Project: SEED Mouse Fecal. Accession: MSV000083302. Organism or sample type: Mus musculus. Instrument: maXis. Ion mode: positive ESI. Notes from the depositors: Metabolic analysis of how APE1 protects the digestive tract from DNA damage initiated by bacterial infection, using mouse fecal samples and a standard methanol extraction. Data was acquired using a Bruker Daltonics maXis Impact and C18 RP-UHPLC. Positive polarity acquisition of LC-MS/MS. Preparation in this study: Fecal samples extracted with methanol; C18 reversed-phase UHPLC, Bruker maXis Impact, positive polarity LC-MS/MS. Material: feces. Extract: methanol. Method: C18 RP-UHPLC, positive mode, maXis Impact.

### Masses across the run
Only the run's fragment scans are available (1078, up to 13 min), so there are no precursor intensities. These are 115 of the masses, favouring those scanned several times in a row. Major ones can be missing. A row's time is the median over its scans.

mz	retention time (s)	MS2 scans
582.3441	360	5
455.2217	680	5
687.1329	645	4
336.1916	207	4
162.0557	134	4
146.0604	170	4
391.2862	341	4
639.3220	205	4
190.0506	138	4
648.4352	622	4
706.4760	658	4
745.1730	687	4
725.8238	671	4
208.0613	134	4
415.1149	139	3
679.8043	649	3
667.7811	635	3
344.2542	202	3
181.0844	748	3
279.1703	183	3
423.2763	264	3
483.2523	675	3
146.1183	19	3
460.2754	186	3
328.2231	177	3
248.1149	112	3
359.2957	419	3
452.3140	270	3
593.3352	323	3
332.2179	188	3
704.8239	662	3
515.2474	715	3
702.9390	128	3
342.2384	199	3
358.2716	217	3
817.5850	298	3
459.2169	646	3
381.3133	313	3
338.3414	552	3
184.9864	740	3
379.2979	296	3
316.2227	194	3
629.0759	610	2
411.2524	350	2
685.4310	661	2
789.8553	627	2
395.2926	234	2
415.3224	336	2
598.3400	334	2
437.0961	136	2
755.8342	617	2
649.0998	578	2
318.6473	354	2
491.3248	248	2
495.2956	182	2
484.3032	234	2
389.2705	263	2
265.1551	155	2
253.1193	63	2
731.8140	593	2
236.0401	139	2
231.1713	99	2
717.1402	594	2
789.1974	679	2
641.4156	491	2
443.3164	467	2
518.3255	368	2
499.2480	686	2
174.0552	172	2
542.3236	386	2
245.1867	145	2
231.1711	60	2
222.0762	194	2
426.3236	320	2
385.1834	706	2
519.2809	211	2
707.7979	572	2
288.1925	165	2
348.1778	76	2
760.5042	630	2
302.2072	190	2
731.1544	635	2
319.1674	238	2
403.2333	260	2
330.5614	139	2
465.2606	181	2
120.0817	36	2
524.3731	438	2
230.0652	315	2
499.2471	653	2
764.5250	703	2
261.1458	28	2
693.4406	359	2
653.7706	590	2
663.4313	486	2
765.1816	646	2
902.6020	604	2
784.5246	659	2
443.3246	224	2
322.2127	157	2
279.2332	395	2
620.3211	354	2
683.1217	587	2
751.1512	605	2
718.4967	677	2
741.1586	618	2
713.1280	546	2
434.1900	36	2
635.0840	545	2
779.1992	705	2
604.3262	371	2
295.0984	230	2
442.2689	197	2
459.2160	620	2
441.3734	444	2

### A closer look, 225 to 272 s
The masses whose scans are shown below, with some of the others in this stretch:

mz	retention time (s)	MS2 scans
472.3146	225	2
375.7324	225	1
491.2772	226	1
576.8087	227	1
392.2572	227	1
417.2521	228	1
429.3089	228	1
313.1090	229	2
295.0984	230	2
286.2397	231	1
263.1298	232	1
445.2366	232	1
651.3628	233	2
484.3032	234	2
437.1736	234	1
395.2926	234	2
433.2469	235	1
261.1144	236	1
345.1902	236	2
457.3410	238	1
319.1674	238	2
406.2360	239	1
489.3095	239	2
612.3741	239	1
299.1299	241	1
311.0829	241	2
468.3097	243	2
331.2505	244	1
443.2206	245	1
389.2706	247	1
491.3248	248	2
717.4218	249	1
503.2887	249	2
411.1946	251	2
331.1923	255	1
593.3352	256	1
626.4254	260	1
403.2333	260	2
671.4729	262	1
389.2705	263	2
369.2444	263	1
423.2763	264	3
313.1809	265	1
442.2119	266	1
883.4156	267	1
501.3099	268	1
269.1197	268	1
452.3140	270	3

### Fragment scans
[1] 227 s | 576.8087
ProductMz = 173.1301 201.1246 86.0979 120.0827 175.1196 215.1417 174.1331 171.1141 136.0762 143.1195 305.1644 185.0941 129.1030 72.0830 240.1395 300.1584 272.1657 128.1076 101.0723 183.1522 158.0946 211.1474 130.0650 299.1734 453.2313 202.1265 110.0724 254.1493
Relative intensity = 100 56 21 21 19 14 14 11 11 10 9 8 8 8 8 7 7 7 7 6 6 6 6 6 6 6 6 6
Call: By mass alone: 143.1195 C7H15N2O+, 120.0827 C8H10N+, 101.0723 C4H9N2O+, 86.0979 C5H12N+.

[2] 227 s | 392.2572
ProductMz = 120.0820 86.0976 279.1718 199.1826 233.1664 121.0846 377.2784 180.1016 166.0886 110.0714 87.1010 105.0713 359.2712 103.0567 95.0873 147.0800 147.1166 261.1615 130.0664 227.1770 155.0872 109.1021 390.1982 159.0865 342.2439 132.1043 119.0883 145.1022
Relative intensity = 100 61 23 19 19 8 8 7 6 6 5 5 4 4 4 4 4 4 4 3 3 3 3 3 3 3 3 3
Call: Likely formula C21H33N3O4 ([M+H]+, ion C21H34N3O4+). Estimated probability 0.96.
Structure candidates for C21H33N3O4 [M+H]+, most likely first: Leu-Leu-Phe, CC(C)CC(N)C(=O)NC(CC(C)C)C(=O)NC(Cc1ccccc1)C(=O)O (0.23); Ile-Leu-Phe, CCC(C)C(N)C(=O)NC(CC(C)C)C(=O)NC(Cc1ccccc1)C(=O)O (0.04); Leu-Ile-Phe, CCC(C)C(NC(=O)C(N)CC(C)C)C(=O)NC(Cc1ccccc1)C(=O)O (0.03); other (0.70)
Assigned peaks: 86.0976 = C5H12N+; 95.0873 = C7H11+; 105.0713 = C8H9+; 110.0714 = C5H8N3+; 120.0820 = C8H10N+; 166.0886 = C9H12NO2+; 199.1826 = C11H23N2O+; 233.1664 = C14H21N2O+; 279.1718 = C15H23N2O3+

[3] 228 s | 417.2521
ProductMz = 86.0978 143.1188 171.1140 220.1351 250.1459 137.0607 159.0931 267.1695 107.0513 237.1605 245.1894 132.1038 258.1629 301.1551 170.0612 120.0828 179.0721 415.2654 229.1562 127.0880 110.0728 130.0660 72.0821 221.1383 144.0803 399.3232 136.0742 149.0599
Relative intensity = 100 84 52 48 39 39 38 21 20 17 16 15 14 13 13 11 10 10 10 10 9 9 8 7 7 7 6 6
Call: Likely formula C22H32N4O4 ([M+H]+, ion C22H33N4O4+). A better scan would help confirm this. Estimated probability 0.92.
Structure candidates for C22H32N4O4 [M+H]+, most likely first: CC(C)CC(NC(=O)C(Cc1c[nH]c2ccccc12)NC(=O)C(N)C(C)C)C(=O)O (0.07); CCC(C)C(NC(=O)C(Cc1c[nH]c2ccccc12)NC(=O)C(N)C(C)C)C(=O)O (0.04); other (0.89)
Assigned peaks: 72.0821 = C4H10N+; 86.0978 = C5H12N+; 110.0728 = C5H8N3+; 127.0880 = C6H11N2O+; 130.0660 = C9H8N+; 132.1038 = C6H14NO2+; 137.0607 = C8H9O2+; 143.1188 = C7H15N2O+; 159.0931 = C10H11N2+; 170.0612 = C11H8NO+; 171.1140 = C8H15N2O2+; 179.0721 = C10H11O3+; 220.1351 = C13H18NO2+; 229.1562 = C11H21N2O3+; 237.1605 = C13H21N2O2+; 245.1894 = C12H25N2O3+; 250.1459 = C14H20NO3+; 258.1629 = C15H20N3O+; 301.1551 = C17H21N2O3+

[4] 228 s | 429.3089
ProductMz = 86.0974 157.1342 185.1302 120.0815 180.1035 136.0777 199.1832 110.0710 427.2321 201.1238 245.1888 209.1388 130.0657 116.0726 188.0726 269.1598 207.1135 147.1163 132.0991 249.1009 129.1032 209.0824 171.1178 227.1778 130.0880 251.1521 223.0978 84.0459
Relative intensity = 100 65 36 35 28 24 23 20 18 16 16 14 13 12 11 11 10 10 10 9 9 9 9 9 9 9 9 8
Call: Likely formula C21H40N4O5 ([M+H]+, ion C21H41N4O5+). Estimated probability 0.75.
Assigned peaks: 84.0459 = C4H6NO+; 86.0974 = C5H12N+; 110.0710 = C5H8N3+; 120.0815 = C8H10N+; 129.1032 = C6H13N2O+; 130.0657 = C9H8N+; 130.0880 = C6H12NO2+; 136.0777 = C8H10NO+; 157.1342 = C8H17N2O+; 171.1178 = C13H15+; 180.1035 = C10H14NO2+; 185.1302 = C9H17N2O2+; 188.0726 = C11H10NO2+; 199.1832 = C11H23N2O+; 201.1238 = C9H17N2O3+; 207.1135 = C11H15N2O2+; 223.0978 = C12H15O4+; 227.1778 = C12H23N2O2+; 245.1888 = C12H25N2O3+

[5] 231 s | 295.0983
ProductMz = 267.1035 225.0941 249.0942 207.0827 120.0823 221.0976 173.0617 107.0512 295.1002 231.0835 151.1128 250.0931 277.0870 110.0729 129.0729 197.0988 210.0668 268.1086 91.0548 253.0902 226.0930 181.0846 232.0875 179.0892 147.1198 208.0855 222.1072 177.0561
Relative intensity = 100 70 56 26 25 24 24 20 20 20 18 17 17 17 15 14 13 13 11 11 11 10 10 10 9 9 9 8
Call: Neutral losses: CO to 267.1035, CH2O2 to 249.0942, CH2O2 + H2O to 231.0835, C2H2O3 to 221.0976. By mass alone: 120.0823 C8H10N+, 91.0548 C7H7+.

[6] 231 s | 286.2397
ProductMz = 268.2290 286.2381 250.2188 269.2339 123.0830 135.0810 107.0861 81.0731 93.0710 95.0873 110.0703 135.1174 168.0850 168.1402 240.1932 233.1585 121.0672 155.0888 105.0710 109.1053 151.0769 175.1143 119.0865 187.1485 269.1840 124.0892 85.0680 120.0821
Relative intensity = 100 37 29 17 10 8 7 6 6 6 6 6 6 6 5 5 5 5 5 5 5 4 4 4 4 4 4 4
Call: Likely formula C16H31NO3 ([M+H]+, ion C16H32NO3+). Estimated probability 0.77.
Assigned peaks: 93.0710 = C7H9+; 95.0873 = C7H11+; 105.0710 = C8H9+; 107.0861 = C8H11+; 119.0865 = C9H11+; 135.0810 = C9H11O+; 135.1174 = C10H15+; 151.0769 = C9H11O2+; 168.1402 = C10H18NO+; 187.1485 = C14H19+; 250.2188 = C16H28NO+ loss of 2 H2O; 268.2290 = C16H30NO2+ loss of H2O; 286.2381 = precursor

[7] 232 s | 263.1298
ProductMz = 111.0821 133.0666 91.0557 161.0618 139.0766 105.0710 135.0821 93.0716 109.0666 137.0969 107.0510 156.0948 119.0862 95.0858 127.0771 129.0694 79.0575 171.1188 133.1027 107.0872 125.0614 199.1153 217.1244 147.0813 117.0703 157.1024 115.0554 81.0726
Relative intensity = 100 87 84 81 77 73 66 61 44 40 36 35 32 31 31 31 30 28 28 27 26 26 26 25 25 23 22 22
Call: Likely formula C15H18O4 ([M+H]+, ion C15H19O4+). Estimated probability 0.82.
Assigned peaks: 91.0557 = C7H7+; 93.0716 = C7H9+; 95.0858 = C7H11+; 105.0710 = C8H9+; 107.0510 = C7H7O+; 107.0872 = C8H11+; 109.0666 = C7H9O+; 111.0821 = C7H11O+; 115.0554 = C9H7+; 117.0703 = C9H9+; 119.0862 = C9H11+; 125.0614 = C7H9O2+; 127.0771 = C7H11O2+; 133.0666 = C9H9O+; 133.1027 = C10H13+; 135.0821 = C9H11O+; 137.0969 = C9H13O+; 139.0766 = C8H11O2+; 147.0813 = C10H11O+; 156.0948 = C12H12+•; 157.1024 = C12H13+; 161.0618 = C10H9O2+; 171.1188 = C13H15+ loss of C2H4O4; 217.1244 = C14H17O2+ loss of CH2O2

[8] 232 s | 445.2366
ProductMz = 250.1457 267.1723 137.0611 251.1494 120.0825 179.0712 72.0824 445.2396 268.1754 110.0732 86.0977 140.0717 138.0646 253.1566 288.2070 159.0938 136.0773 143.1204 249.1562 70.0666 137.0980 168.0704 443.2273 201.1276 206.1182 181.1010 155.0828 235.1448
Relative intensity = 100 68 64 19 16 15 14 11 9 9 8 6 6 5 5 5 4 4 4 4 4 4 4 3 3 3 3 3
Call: Tentatively JBIR-94, COc1cc(CCC(=O)NCCCCNC(=O)CCc2ccc(O)c(OC)c2)ccc1O (C24H32N2O6, [M+H]+). Estimated probability 0.63. Class: Phenols.
Structure candidates for C24H32N2O6 [M+H]+, most likely first: JBIR-94, COc1cc(CCC(=O)NCCCCNC(=O)CCc2ccc(O)c(OC)c2)ccc1O (0.63); other (0.37)
Assigned peaks: 72.0824 = C4H10N+; 86.0977 = C5H12N+; 120.0825 = C8H10N+; 136.0773 = C8H10NO+; 137.0611 = C8H9O2+; 140.0717 = C7H10NO2+; 159.0938 = C10H11N2+; 179.0712 = C10H11O3+; 250.1457 = C14H20NO3+; 267.1723 = C14H23N2O3+; 445.2396 = precursor

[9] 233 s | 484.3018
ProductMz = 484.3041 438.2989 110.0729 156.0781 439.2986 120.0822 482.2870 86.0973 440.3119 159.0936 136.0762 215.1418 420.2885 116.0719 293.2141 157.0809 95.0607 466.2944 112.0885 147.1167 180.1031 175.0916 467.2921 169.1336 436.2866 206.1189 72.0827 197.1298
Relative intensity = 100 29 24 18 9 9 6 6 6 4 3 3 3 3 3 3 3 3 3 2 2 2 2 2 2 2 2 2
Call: Formula candidates: C24H42N3O7+ 0.30. Neutral losses: CO2 to 440.3119, CH2O2 to 438.2989, CH2O2 + H2O to 420.2885. By mass alone: 120.0822 C8H10N+, 116.0719 C5H10NO2+, 95.0607 C5H7N2+, 86.0973 C5H12N+.

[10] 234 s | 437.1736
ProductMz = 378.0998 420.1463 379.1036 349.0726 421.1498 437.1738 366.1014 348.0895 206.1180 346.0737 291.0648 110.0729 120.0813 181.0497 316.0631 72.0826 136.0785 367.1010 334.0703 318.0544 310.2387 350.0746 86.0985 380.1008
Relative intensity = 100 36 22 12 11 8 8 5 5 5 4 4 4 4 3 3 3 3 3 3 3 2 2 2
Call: Neutral losses: NH3 to 420.1463, C3H9N to 378.0998.

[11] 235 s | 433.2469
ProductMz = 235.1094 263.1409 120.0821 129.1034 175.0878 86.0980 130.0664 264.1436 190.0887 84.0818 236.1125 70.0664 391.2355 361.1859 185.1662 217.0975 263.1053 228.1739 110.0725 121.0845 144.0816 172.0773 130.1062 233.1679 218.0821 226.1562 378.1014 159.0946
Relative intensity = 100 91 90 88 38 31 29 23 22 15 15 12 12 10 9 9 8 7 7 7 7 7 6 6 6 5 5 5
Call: Formula candidates: C22H33N4O5+ 0.08. Neutral losses: C2H2O to 391.2355. By mass alone: 144.0816 C10H10N+, 130.0664 C9H8N+, 120.0821 C8H10N+, 86.0980 C5H12N+, 84.0818 C5H10N+, 70.0664 C4H8N+.

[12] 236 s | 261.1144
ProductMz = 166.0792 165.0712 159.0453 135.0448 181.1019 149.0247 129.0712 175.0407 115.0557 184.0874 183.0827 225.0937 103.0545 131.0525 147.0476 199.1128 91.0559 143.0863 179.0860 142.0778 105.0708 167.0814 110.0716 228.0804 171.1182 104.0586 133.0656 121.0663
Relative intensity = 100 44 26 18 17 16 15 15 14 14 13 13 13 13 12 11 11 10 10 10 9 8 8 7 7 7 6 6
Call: Composition C15H17O4+; not identified further. Estimated probability 0.98.
Assigned peaks: 91.0559 = C7H7+; 103.0545 = C8H7+; 105.0708 = C8H9+; 115.0557 = C9H7+; 121.0663 = C8H9O+; 129.0712 = C10H9+; 133.0656 = C9H9O+; 135.0448 = C8H7O2+; 143.0863 = C11H11+; 149.0247 = C8H5O3+; 159.0453 = C10H7O2+; 165.0712 = C13H9+; 166.0792 = C13H10+•; 171.1182 = C13H15+ loss of C2H2O4; 175.0407 = C10H7O3+ loss of C5H10O; 179.0860 = C14H11+; 181.1019 = C14H13+ loss of CH4O4; 183.0827 = C13H11O+ loss of C2H6O3; 199.1128 = C14H15O+ loss of CH2O3; 225.0937 = C15H13O2+ loss of 2 H2O

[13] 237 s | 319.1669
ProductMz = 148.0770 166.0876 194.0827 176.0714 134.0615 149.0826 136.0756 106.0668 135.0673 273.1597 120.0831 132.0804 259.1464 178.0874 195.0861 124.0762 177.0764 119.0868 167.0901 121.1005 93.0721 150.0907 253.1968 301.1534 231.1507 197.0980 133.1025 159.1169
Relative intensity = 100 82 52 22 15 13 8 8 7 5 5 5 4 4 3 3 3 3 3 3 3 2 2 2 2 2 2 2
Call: Likely formula C17H22N2O4 ([M+H]+, ion C17H23N2O4+). Estimated probability 0.87.
Assigned peaks: 106.0668 = C7H8N+; 134.0615 = C8H8NO+; 136.0756 = C8H10NO+; 148.0770 = C9H10NO+; 166.0876 = C9H12NO2+; 176.0714 = C10H10NO2+; 178.0874 = C10H12NO2+; 194.0827 = C10H12NO3+; 259.1464 = C15H19N2O2+ loss of C2H4O2

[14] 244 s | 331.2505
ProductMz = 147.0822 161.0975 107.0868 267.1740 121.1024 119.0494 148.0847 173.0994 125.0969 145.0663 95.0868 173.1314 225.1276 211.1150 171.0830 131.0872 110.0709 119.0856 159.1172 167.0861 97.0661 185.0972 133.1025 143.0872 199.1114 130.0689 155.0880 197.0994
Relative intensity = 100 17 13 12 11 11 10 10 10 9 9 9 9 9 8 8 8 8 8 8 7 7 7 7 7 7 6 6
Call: Formula candidates: C18H35O5+ 0.37; C19H31N4O+ 0.14. By mass alone: 131.0872 C10H11+, 121.1024 C9H13+, 107.0868 C8H11+, 97.0661 C6H9O+, 95.0868 C7H11+.

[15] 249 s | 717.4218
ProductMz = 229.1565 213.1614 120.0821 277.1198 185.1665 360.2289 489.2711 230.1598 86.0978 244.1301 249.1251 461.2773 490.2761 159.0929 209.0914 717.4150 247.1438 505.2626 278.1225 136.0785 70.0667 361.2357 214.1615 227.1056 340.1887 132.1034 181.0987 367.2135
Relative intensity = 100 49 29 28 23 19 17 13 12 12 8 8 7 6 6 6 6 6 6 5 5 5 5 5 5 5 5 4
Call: Likely formula C36H56N6O9 ([M+H]+, ion C36H57N6O9+). Estimated probability 0.98.
Assigned peaks: 70.0667 = C4H8N+; 86.0978 = C5H12N+; 120.0821 = C8H10N+; 132.1034 = C6H14NO2+; 159.0929 = C10H11N2+; 181.0987 = C9H13N2O2+; 185.1665 = C10H21N2O+; 213.1614 = C11H21N2O2+; 214.1615 = C15H20N+; 229.1565 = C11H21N2O3+; 244.1301 = C10H18N3O4+; 249.1251 = C13H17N2O3+; 340.1887 = C16H26N3O5+; 505.2626 = C20H37N6O9+; 717.4150 = precursor

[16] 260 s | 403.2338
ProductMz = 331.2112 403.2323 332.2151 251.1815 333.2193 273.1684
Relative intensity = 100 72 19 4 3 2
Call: Likely formula C18H36O8 ([M+Na]+, ion C18H36NaO8+). Estimated probability 0.84.
Assigned peaks: 331.2112 = C15H32NaO6+ loss of C3H4O2; 403.2323 = precursor

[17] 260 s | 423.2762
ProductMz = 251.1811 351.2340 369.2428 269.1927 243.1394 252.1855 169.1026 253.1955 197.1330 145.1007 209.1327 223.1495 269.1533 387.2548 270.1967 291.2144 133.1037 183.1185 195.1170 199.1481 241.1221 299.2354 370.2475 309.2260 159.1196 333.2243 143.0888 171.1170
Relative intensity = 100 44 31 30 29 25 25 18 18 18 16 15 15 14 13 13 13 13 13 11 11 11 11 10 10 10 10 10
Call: Likely formula C24H38O6 ([M+H]+, ion C24H39O6+).

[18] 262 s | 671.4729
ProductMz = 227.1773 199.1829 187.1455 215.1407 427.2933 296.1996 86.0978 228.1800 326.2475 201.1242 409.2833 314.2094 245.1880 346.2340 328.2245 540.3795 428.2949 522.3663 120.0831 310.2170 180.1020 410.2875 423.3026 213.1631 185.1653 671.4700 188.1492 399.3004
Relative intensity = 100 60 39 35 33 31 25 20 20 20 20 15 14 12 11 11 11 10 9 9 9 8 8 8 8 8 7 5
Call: Tentative composition C33H63N6O8+. Estimated probability 0.56.
Structure candidates for C33H62N6O8 [M+H]+, most likely first: CC(C)CC(NC(=O)C(CC(C)C)NC(=O)C(CC(C)C)NC(=O)C(CC(C)C)NC(=O)C(CC(C)C)NC(=O)C(N)CO)C(=O)O (0.34); other (0.66)
Assigned peaks: 86.0978 = C5H12N+; 185.1653 = C10H21N2O+; 187.1455 = C9H19N2O2+; 199.1829 = C11H23N2O+; 201.1242 = C9H17N2O3+; 215.1407 = C10H19N2O3+; 227.1773 = C12H23N2O2+; 245.1880 = C12H25N2O3+; 296.1996 = C15H26N3O3+; 314.2094 = C15H28N3O4+; 326.2475 = C17H32N3O3+; 328.2245 = C16H30N3O4+; 399.3004 = C20H39N4O4+; 423.3026 = C22H39N4O4+; 540.3795 = C27H50N5O6+; 671.4700 = precursor

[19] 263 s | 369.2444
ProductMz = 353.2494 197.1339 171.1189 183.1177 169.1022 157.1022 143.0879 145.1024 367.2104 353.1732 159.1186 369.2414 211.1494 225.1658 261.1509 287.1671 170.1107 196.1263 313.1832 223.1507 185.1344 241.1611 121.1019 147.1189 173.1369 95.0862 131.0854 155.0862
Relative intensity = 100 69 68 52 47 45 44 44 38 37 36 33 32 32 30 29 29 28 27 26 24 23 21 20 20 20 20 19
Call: Composition C24H33O3+; not identified further. Estimated probability 0.97.
Assigned peaks: 95.0862 = C7H11+; 121.1019 = C9H13+; 131.0854 = C10H11+; 145.1024 = C11H13+; 147.1189 = C11H15+; 155.0862 = C12H11+; 157.1022 = C12H13+; 159.1186 = C12H15+; 169.1022 = C13H13+; 170.1107 = C13H14+•; 171.1189 = C13H15+; 183.1177 = C14H15+; 185.1344 = C14H17+; 196.1263 = C15H16+•; 197.1339 = C15H17+; 211.1494 = C16H19+; 223.1507 = C17H19+; 225.1658 = C17H21+; 241.1611 = C17H21O+; 261.1509 = C16H21O3+; 287.1671 = C18H23O3+ loss of C6H10; 313.1832 = C20H25O3+ loss of C4H8; 369.2414 = precursor

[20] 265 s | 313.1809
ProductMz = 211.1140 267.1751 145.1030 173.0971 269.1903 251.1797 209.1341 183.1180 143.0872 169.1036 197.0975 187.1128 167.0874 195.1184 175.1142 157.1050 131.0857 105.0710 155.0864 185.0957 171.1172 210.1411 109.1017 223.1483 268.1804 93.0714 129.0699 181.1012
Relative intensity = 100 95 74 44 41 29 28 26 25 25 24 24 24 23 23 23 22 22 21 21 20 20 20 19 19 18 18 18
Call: Composition C20H25O3+; not identified further. Estimated probability 1.00.
Assigned peaks: 93.0714 = C7H9+; 105.0710 = C8H9+; 109.1017 = C8H13+; 129.0699 = C10H9+; 131.0857 = C10H11+; 143.0872 = C11H11+; 145.1030 = C11H13+; 155.0864 = C12H11+; 167.0874 = C13H11+; 169.1036 = C13H13+; 171.1172 = C13H15+; 173.0971 = C12H13O+; 175.1142 = C12H15O+; 183.1180 = C14H15+; 187.1128 = C13H15O+; 195.1184 = C15H15+; 197.0975 = C14H13O+; 209.1341 = C16H17+; 210.1411 = C16H18+•; 211.1140 = C15H15O+; 223.1483 = C17H19+ loss of C3H6O3; 251.1797 = C19H23+ loss of CH2O3; 267.1751 = C19H23O+ loss of CH2O2; 269.1903 = C19H25O+ loss of CO2

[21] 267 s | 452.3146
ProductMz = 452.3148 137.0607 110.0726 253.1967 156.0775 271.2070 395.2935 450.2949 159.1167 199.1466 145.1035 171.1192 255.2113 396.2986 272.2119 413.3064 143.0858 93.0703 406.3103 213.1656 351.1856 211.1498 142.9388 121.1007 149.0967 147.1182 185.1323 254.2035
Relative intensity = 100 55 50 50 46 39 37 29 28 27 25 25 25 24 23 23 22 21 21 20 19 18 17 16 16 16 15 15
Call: Tentative composition C24H42N3O5+. A better scan would help confirm this. Estimated probability 0.78.
Assigned peaks: 93.0703 = C7H9+; 110.0726 = C5H8N3+; 137.0607 = C8H9O2+; 143.0858 = C11H11+; 147.1182 = C11H15+; 149.0967 = C10H13O+; 156.0775 = C6H10N3O2+; 171.1192 = C13H15+; 199.1466 = C10H19N2O2+; 211.1498 = C16H19+; 213.1656 = C16H21+; 254.2035 = C19H26+•; 255.2113 = C19H27+; 271.2070 = C19H27O+; 395.2935 = C22H39N2O4+ loss of C2H3NO; 396.2986 = C22H40N2O4+•; 406.3103 = C23H40N3O3+ loss of CH2O2; 413.3064 = C22H41N2O5+ loss of C2HN; 452.3148 = precursor

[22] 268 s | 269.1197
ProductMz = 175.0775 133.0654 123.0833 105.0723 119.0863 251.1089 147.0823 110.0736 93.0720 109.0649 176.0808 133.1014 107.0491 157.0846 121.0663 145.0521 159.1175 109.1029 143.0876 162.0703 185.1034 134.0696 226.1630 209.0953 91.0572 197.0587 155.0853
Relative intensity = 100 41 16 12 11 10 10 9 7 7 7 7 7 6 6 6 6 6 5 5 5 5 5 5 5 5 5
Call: Composition C17H17O3+; not identified further. Estimated probability 1.00.
Assigned peaks: 107.0491 = C7H7O+; 109.0649 = C7H9O+; 119.0863 = C9H11+; 121.0663 = C8H9O+; 133.0654 = C9H9O+; 133.1014 = C10H13+; 143.0876 = C11H11+; 147.0823 = C10H11O+; 175.0775 = C11H11O2+ loss of C6H6O; 251.1089 = C17H15O2+ loss of H2O

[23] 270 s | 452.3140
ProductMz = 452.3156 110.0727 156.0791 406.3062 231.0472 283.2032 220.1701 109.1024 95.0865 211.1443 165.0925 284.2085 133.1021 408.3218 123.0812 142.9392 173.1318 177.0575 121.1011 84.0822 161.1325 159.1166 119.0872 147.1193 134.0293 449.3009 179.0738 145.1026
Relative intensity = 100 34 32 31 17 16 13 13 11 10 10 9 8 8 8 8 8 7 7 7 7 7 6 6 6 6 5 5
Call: Likely formula C24H41N3O5 ([M+H]+, ion C24H42N3O5+). A better scan would help confirm this. Estimated probability 0.74.
Structure candidates for C24H41N3O5 [M+H]+, most likely first: O=C(O)CCCCCCCCCCCCCCCCC(=O)NC(Cc1cnc[nH]1)C(=O)O (in silico) (0.11); other (0.89)
Assigned peaks: 84.0822 = C5H10N+; 95.0865 = C7H11+; 109.1024 = C8H13+; 110.0727 = C5H8N3+; 119.0872 = C9H11+; 121.1011 = C9H13+; 123.0812 = C8H11O+; 133.1021 = C10H13+; 145.1026 = C11H13+; 165.0925 = C10H13O2+; 177.0575 = C13H7N+•; 179.0738 = C13H9N+•; 211.1443 = C11H19N2O2+; 220.1701 = C14H22NO+; 283.2032 = C15H27N2O3+; 452.3156 = precursor

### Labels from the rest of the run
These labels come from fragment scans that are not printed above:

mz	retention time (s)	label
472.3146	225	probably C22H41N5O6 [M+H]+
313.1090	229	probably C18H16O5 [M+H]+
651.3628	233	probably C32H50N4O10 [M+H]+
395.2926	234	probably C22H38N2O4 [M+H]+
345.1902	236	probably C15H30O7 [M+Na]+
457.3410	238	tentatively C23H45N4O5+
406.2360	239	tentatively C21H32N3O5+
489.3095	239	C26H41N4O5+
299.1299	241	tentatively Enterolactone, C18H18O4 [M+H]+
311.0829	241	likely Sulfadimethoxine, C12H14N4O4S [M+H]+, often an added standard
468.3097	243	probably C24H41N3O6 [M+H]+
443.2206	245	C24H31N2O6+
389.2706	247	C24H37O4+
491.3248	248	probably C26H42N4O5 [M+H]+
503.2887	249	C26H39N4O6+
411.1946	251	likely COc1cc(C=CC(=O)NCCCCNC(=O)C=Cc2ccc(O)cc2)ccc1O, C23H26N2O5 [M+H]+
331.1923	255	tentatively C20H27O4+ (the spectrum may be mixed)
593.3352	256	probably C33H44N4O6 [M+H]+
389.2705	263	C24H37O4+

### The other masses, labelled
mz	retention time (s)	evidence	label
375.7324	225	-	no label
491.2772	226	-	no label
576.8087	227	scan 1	no label
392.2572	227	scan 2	probably C21H33N3O4 [M+H]+
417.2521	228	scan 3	probably C22H32N4O4 [M+H]+
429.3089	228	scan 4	probably C21H40N4O5 [M+H]+
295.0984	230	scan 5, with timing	probably [M+H-H2O]+ of the molecule that gives 313.1090 (C18H16O5)
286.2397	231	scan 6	probably C16H31NO3 [M+H]+
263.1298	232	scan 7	probably C15H18O4 [M+H]+
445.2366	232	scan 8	tentatively JBIR-94, C24H32N2O6 [M+H]+
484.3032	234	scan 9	no label
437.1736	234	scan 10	no label
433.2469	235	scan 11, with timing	probably [M+K]+ of the molecule that gives 395.2926 (C22H38N2O4)
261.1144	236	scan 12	C15H17O4+
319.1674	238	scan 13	probably C17H22N2O4 [M+H]+
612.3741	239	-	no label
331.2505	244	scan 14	no label
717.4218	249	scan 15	probably C36H56N6O9 [M+H]+
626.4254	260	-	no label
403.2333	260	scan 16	probably C18H36O8 [M+Na]+
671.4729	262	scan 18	tentatively C33H63N6O8+
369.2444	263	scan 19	C24H33O3+
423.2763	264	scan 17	probably C24H38O6 [M+H]+
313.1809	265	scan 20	C20H25O3+
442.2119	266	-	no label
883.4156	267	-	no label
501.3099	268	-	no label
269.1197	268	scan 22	C17H17O3+
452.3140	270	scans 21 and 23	probably C24H41N3O5 [M+H]+

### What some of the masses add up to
- At 229 s, 2 masses probably come from one molecule, C18H16O5: 313.1090 [M+H]+ and 295.0984 [M+H-H2O]+.
- At 234 s, 2 masses probably come from one molecule, C22H38N2O4: 395.2926 [M+H]+ and 433.2469 [M+K]+.